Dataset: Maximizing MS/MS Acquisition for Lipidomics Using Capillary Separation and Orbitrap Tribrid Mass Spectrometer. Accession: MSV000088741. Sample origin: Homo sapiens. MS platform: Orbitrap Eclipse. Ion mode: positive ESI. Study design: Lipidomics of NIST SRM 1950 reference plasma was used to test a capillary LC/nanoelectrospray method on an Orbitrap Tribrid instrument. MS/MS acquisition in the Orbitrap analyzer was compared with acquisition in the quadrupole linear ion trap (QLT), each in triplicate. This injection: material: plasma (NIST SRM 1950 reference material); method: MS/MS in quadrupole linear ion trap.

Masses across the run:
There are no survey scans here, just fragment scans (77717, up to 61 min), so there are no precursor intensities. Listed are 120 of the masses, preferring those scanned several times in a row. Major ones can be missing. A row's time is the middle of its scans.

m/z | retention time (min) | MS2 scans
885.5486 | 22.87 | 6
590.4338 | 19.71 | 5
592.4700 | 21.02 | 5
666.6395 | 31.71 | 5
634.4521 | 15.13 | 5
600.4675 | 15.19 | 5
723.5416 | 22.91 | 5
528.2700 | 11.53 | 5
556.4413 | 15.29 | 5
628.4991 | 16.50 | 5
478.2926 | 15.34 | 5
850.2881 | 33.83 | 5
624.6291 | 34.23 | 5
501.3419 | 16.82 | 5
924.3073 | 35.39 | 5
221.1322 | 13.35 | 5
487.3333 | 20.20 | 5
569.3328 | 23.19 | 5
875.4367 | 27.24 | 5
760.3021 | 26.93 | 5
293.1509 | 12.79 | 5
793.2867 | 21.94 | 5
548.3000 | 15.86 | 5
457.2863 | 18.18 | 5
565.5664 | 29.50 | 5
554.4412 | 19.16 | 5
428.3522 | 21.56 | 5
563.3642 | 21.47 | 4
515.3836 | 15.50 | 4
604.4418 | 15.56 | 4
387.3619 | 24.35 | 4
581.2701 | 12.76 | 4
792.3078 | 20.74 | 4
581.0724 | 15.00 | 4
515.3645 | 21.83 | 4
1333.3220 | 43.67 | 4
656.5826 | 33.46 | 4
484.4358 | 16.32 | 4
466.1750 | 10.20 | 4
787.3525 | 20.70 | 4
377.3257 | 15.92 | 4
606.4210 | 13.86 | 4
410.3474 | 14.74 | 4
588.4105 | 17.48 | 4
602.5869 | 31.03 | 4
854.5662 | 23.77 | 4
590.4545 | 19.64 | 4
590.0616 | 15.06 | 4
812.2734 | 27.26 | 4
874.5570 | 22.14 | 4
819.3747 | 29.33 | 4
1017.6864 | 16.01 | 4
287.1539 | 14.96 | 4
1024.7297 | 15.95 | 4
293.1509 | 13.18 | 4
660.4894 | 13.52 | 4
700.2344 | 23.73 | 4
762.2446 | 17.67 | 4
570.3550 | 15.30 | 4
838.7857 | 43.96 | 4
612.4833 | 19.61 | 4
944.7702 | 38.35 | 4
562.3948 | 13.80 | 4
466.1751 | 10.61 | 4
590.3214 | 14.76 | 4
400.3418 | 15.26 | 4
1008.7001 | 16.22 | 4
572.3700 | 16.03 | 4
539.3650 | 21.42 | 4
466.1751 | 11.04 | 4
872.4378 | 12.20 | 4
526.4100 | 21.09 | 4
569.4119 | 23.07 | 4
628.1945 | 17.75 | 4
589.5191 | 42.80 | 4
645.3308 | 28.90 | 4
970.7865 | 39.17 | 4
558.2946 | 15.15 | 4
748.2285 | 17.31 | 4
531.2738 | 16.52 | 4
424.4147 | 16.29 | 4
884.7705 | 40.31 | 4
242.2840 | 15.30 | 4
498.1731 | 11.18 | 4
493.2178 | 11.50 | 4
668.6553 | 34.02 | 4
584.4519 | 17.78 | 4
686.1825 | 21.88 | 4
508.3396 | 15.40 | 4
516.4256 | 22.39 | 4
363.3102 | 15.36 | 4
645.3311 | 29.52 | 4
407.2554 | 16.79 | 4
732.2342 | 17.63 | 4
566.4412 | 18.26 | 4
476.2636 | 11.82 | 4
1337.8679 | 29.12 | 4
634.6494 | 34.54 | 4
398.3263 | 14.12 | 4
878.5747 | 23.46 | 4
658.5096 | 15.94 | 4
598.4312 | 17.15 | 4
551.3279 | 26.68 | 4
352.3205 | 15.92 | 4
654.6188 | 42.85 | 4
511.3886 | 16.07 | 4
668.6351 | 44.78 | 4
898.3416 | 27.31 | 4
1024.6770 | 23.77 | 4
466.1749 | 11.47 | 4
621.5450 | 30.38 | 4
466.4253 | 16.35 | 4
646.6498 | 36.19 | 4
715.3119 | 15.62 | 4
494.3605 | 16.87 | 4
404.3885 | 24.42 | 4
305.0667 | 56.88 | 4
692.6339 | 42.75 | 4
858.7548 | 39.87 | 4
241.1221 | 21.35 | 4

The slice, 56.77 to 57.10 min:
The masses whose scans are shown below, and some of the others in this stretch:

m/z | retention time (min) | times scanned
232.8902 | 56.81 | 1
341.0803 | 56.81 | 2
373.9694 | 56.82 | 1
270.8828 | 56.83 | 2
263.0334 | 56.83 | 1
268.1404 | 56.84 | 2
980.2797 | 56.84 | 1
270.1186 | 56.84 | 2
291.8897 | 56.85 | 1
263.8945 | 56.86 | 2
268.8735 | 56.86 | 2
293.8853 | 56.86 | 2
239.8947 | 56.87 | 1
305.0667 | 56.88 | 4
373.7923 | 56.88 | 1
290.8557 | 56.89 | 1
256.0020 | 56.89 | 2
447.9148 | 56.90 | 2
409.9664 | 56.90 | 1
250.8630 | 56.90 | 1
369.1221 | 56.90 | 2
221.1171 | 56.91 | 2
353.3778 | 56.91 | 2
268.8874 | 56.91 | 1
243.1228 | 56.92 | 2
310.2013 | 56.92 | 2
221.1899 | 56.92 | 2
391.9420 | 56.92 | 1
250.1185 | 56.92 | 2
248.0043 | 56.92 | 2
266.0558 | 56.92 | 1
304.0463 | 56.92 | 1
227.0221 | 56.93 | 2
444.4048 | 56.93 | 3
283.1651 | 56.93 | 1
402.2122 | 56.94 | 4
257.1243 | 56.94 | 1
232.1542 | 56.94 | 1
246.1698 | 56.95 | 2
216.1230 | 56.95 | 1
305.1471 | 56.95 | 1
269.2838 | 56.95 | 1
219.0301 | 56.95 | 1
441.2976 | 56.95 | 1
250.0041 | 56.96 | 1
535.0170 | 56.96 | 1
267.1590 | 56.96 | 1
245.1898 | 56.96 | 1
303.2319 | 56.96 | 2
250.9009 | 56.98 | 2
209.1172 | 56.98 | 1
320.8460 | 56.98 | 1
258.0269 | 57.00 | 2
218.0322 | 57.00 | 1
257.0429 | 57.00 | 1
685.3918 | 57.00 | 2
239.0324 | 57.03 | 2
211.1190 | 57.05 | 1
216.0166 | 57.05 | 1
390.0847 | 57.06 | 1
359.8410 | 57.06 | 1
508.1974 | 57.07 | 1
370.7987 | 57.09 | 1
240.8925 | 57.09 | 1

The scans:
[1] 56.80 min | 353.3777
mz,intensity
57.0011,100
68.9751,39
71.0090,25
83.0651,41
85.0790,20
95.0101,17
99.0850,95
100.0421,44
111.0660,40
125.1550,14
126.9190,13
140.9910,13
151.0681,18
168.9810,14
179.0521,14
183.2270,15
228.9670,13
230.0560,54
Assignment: Unassigned.

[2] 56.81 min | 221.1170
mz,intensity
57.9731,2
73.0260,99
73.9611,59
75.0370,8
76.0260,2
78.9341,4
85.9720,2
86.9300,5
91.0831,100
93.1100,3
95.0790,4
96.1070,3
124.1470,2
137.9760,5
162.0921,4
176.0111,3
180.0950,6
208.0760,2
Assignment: Best ion formula, uncertain: C13H17O3+. This ion alone may not settle the call. Much of the strong signal is not assigned to this ion.

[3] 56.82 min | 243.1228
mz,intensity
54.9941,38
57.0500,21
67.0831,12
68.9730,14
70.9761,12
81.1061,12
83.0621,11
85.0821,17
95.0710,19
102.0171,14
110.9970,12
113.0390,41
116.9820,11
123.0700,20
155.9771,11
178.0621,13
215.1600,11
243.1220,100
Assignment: Best ion formula, uncertain: C12H19O5+. This ion alone may not settle the call. Much of the strong signal is not assigned to this ion.

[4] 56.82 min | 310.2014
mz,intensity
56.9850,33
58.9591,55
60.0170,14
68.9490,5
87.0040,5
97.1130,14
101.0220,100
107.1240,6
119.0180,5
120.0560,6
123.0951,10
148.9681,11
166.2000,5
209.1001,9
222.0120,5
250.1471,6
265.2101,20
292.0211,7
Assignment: Best ion formula, uncertain: C17H28NO4+. Much of the strong signal is not assigned to this ion.

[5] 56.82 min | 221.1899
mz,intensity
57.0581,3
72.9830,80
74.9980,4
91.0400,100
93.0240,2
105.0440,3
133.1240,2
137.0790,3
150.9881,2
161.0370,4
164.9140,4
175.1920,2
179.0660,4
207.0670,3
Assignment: Best ion formula, uncertain: C15H25O+. This scan alone may not settle the call. Much of the strong signal is not assigned to this ion.

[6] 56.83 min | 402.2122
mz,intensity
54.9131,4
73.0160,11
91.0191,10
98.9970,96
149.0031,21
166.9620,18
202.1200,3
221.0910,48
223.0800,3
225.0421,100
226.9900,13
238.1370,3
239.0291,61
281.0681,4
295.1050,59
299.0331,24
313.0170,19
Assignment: Reads as siloxane background ion. This scan alone may not settle the call.

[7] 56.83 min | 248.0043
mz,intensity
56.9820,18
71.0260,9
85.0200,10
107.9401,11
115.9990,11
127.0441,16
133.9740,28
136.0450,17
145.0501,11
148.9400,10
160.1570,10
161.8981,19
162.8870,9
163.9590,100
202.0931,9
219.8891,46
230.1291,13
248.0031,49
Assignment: No confident match or formula.

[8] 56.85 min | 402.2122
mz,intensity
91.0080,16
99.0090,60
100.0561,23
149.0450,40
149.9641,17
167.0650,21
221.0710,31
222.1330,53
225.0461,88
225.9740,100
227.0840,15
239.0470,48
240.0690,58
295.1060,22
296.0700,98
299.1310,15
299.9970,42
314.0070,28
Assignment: Reads as siloxane background ion. This scan alone may not settle the call.

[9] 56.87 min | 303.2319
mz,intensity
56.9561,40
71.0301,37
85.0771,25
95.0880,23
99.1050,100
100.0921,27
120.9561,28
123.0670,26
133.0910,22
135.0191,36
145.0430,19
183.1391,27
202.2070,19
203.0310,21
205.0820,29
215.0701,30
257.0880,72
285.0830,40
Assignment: Best ion formula, uncertain: C20H31O2+. Much of the strong signal is not assigned to this ion.

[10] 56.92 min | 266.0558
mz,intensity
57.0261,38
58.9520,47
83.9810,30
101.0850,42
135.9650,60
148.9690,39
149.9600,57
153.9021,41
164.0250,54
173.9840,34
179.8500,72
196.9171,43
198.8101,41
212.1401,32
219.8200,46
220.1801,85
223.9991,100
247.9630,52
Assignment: No confident match or formula.

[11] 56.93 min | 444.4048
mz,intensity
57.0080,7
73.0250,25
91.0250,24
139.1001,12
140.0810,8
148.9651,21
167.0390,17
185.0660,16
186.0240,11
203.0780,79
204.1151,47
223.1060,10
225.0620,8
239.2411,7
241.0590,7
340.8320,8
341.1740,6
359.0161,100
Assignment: Composition C26H54NO4+; not identified further. This scan alone may not settle the call. Much of the strong signal is not assigned to this ion.

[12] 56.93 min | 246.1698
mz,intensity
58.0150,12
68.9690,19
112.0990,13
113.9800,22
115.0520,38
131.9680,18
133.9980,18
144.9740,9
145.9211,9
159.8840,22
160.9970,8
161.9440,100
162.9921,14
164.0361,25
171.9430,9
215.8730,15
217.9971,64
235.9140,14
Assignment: Best ion formula, uncertain: C12H24NO4+. This scan alone may not settle the call. Much of the strong signal is not assigned to this ion.

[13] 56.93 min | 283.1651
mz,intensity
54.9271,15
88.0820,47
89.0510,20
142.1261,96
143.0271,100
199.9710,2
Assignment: Best ion formula, uncertain: C14H23N2O4+. This scan alone may not settle the call. Much of the strong signal is not assigned to this ion.

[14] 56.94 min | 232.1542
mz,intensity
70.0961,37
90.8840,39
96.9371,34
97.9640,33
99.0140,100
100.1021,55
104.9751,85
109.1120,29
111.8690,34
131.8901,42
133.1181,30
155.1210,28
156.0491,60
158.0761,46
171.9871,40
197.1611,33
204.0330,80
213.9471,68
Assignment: Best ion formula, uncertain: C11H22NO4+. Much of the strong signal is not assigned to this ion.

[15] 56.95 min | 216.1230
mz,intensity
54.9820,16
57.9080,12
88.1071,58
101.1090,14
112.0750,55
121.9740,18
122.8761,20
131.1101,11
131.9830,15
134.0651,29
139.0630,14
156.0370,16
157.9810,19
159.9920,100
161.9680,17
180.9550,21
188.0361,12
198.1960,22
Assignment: Best ion formula, uncertain: C10H18NO4+. Much of the strong signal is not assigned to this ion.

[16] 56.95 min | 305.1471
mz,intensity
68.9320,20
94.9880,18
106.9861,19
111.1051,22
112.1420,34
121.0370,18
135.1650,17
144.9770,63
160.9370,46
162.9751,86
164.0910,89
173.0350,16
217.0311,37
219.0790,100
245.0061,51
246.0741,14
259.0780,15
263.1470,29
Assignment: Best ion formula, uncertain: C14H22N2NaO4+. This ion alone may not settle the call.

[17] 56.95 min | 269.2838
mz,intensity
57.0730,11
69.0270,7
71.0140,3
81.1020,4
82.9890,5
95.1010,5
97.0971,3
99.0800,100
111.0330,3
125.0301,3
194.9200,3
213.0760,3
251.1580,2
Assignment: Best ion formula, uncertain: C18H37O+.
Peak formulas, by exact mass: 99.0800: C6H11O+

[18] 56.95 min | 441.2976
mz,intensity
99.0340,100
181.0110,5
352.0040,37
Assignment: Best ion formula, uncertain: C26H42NaO4+. This ion alone may not settle the call. Much of the strong signal is not assigned to this ion.

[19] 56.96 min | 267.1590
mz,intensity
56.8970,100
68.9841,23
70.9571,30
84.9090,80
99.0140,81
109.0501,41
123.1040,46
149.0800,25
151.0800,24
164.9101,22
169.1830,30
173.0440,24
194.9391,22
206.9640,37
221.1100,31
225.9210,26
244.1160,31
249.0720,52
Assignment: Best ion formula, uncertain: C15H23O4+. Much of the strong signal is not assigned to this ion.

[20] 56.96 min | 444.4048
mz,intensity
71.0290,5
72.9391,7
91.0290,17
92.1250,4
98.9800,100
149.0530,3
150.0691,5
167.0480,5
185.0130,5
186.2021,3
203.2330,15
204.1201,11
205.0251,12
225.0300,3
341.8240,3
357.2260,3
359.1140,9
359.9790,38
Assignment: Composition C26H54NO4+; not identified further. This scan alone may not settle the call. Much of the strong signal is not assigned to this ion.

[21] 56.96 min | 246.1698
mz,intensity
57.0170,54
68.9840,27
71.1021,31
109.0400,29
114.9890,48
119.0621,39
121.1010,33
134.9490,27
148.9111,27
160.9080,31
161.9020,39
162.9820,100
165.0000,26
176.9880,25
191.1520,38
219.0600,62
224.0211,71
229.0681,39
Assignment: Best ion formula, uncertain: C12H24NO4+. Much of the strong signal is not assigned to this ion.

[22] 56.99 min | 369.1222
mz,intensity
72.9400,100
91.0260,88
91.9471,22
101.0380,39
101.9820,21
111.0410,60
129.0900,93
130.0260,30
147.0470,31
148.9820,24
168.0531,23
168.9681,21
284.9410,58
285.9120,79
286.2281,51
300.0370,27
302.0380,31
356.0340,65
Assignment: No annotation.

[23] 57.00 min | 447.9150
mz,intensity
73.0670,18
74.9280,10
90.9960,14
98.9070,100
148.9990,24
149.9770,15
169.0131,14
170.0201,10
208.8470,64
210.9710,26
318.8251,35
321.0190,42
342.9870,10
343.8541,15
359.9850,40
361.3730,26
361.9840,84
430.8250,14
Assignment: Reads as inorganic or metal-containing ion.

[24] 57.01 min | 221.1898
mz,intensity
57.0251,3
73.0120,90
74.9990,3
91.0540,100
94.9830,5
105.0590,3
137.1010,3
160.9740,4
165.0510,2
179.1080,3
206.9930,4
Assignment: Best ion formula, uncertain: C15H25O+.
Peak formulas, by exact mass: 91.0540: C7H7+

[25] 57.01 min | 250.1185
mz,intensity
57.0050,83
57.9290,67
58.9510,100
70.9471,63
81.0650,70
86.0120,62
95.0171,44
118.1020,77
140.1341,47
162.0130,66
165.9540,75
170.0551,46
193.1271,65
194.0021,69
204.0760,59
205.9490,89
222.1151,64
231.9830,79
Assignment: Precursor loses C2H6O to 204.0760.

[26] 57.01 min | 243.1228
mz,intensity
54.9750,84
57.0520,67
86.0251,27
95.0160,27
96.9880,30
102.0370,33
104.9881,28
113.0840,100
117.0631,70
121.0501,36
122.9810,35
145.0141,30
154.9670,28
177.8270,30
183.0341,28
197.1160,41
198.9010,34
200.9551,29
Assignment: Best ion formula, uncertain: C12H19O5+. This ion alone may not settle the call. Much of the strong signal is not assigned to this ion.

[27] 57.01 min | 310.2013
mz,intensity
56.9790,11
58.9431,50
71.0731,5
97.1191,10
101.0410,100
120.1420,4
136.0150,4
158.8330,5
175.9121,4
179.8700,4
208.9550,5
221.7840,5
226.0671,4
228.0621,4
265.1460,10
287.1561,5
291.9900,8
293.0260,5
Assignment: Best ion formula, uncertain: C17H28NO4+. Much of the strong signal is not assigned to this ion.

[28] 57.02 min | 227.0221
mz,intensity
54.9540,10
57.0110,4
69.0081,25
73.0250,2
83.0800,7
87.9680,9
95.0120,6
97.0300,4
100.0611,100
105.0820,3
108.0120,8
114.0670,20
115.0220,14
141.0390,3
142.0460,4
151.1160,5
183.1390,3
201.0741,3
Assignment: No annotation.

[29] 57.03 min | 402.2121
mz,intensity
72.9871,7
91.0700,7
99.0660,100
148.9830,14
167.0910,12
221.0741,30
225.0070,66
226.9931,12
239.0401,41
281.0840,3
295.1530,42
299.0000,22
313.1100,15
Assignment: Reads as siloxane background ion. This scan alone may not settle the call.

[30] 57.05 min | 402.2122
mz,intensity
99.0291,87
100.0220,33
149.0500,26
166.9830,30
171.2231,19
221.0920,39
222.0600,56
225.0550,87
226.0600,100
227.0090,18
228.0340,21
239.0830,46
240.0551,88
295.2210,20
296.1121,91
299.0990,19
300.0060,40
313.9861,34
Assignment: Reads as siloxane background ion. This scan alone may not settle the call.

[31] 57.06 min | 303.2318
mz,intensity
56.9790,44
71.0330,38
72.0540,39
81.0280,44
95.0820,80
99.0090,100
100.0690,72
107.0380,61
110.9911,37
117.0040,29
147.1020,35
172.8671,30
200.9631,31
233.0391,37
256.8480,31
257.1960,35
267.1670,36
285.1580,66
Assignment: Best ion formula, uncertain: C20H31O2+. Much of the strong signal is not assigned to this ion.

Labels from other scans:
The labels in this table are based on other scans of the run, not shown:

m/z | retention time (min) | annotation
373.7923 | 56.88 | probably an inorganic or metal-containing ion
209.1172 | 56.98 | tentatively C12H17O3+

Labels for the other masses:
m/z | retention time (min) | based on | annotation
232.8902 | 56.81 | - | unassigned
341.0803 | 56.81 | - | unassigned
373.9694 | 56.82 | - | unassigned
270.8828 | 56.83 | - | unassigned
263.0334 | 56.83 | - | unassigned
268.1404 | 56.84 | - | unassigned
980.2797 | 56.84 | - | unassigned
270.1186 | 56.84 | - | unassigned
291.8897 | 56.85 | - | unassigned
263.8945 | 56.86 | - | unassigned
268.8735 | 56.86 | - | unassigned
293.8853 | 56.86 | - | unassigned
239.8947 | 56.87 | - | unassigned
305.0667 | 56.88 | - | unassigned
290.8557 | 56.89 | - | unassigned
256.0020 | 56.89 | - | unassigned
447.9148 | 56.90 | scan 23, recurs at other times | probably an inorganic or metal-containing ion (perhaps background, or a peak's tail)
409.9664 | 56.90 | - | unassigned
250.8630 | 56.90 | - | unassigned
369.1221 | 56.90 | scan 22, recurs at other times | unassigned (perhaps background, or a peak's tail)
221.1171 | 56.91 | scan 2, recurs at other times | tentatively C13H17O3+ (the spectrum may be mixed) (perhaps background, or a peak's tail)
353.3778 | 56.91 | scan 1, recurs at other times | unassigned (perhaps background, or a peak's tail)
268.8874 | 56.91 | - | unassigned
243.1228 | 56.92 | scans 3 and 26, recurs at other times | tentatively C12H19O5+ (the spectrum may be mixed) (perhaps background, or a peak's tail)
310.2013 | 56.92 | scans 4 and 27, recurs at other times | tentatively C17H28NO4+ (the spectrum may be mixed) (perhaps background, or a peak's tail)
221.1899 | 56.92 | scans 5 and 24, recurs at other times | tentatively C15H25O+ (the spectrum may be mixed) (perhaps background, or a peak's tail)
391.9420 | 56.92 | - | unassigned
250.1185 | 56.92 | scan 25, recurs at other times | unassigned (perhaps background, or a peak's tail)
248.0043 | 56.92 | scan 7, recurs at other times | unassigned (perhaps background, or a peak's tail)
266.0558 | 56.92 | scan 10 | unassigned
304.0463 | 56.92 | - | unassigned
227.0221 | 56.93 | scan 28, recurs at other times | unassigned (perhaps background, or a peak's tail)
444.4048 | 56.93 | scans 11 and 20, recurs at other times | probably C26H54NO4+ (the spectrum may be mixed) (perhaps background, or a peak's tail)
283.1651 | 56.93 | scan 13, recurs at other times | tentatively C14H23N2O4+ (the spectrum may be mixed) (perhaps background, or a peak's tail)
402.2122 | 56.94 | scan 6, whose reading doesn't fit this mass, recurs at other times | unassigned (perhaps background, or a peak's tail)
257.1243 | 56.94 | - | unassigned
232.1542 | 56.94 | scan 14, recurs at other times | tentatively C11H22NO4+ (the spectrum may be mixed) (perhaps background, or a peak's tail)
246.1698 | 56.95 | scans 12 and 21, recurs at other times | tentatively C12H24NO4+ (the spectrum may be mixed) (perhaps background, or a peak's tail)
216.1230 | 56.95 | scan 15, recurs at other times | tentatively C10H18NO4+ (the spectrum may be mixed) (perhaps background, or a peak's tail)
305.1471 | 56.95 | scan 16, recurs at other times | tentatively C14H22N2NaO4+ (perhaps background, or a peak's tail)
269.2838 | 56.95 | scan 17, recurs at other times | tentatively C18H37O+ (perhaps background, or a peak's tail)
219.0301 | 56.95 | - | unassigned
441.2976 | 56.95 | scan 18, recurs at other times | tentatively C26H42NaO4+ (the spectrum may be mixed) (perhaps background, or a peak's tail)
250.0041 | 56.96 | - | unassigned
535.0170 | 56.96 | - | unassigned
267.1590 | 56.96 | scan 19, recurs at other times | tentatively C15H23O4+ (the spectrum may be mixed) (perhaps background, or a peak's tail)
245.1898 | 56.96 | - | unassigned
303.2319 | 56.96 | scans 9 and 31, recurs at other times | tentatively C20H31O2+ (the spectrum may be mixed) (perhaps background, or a peak's tail)
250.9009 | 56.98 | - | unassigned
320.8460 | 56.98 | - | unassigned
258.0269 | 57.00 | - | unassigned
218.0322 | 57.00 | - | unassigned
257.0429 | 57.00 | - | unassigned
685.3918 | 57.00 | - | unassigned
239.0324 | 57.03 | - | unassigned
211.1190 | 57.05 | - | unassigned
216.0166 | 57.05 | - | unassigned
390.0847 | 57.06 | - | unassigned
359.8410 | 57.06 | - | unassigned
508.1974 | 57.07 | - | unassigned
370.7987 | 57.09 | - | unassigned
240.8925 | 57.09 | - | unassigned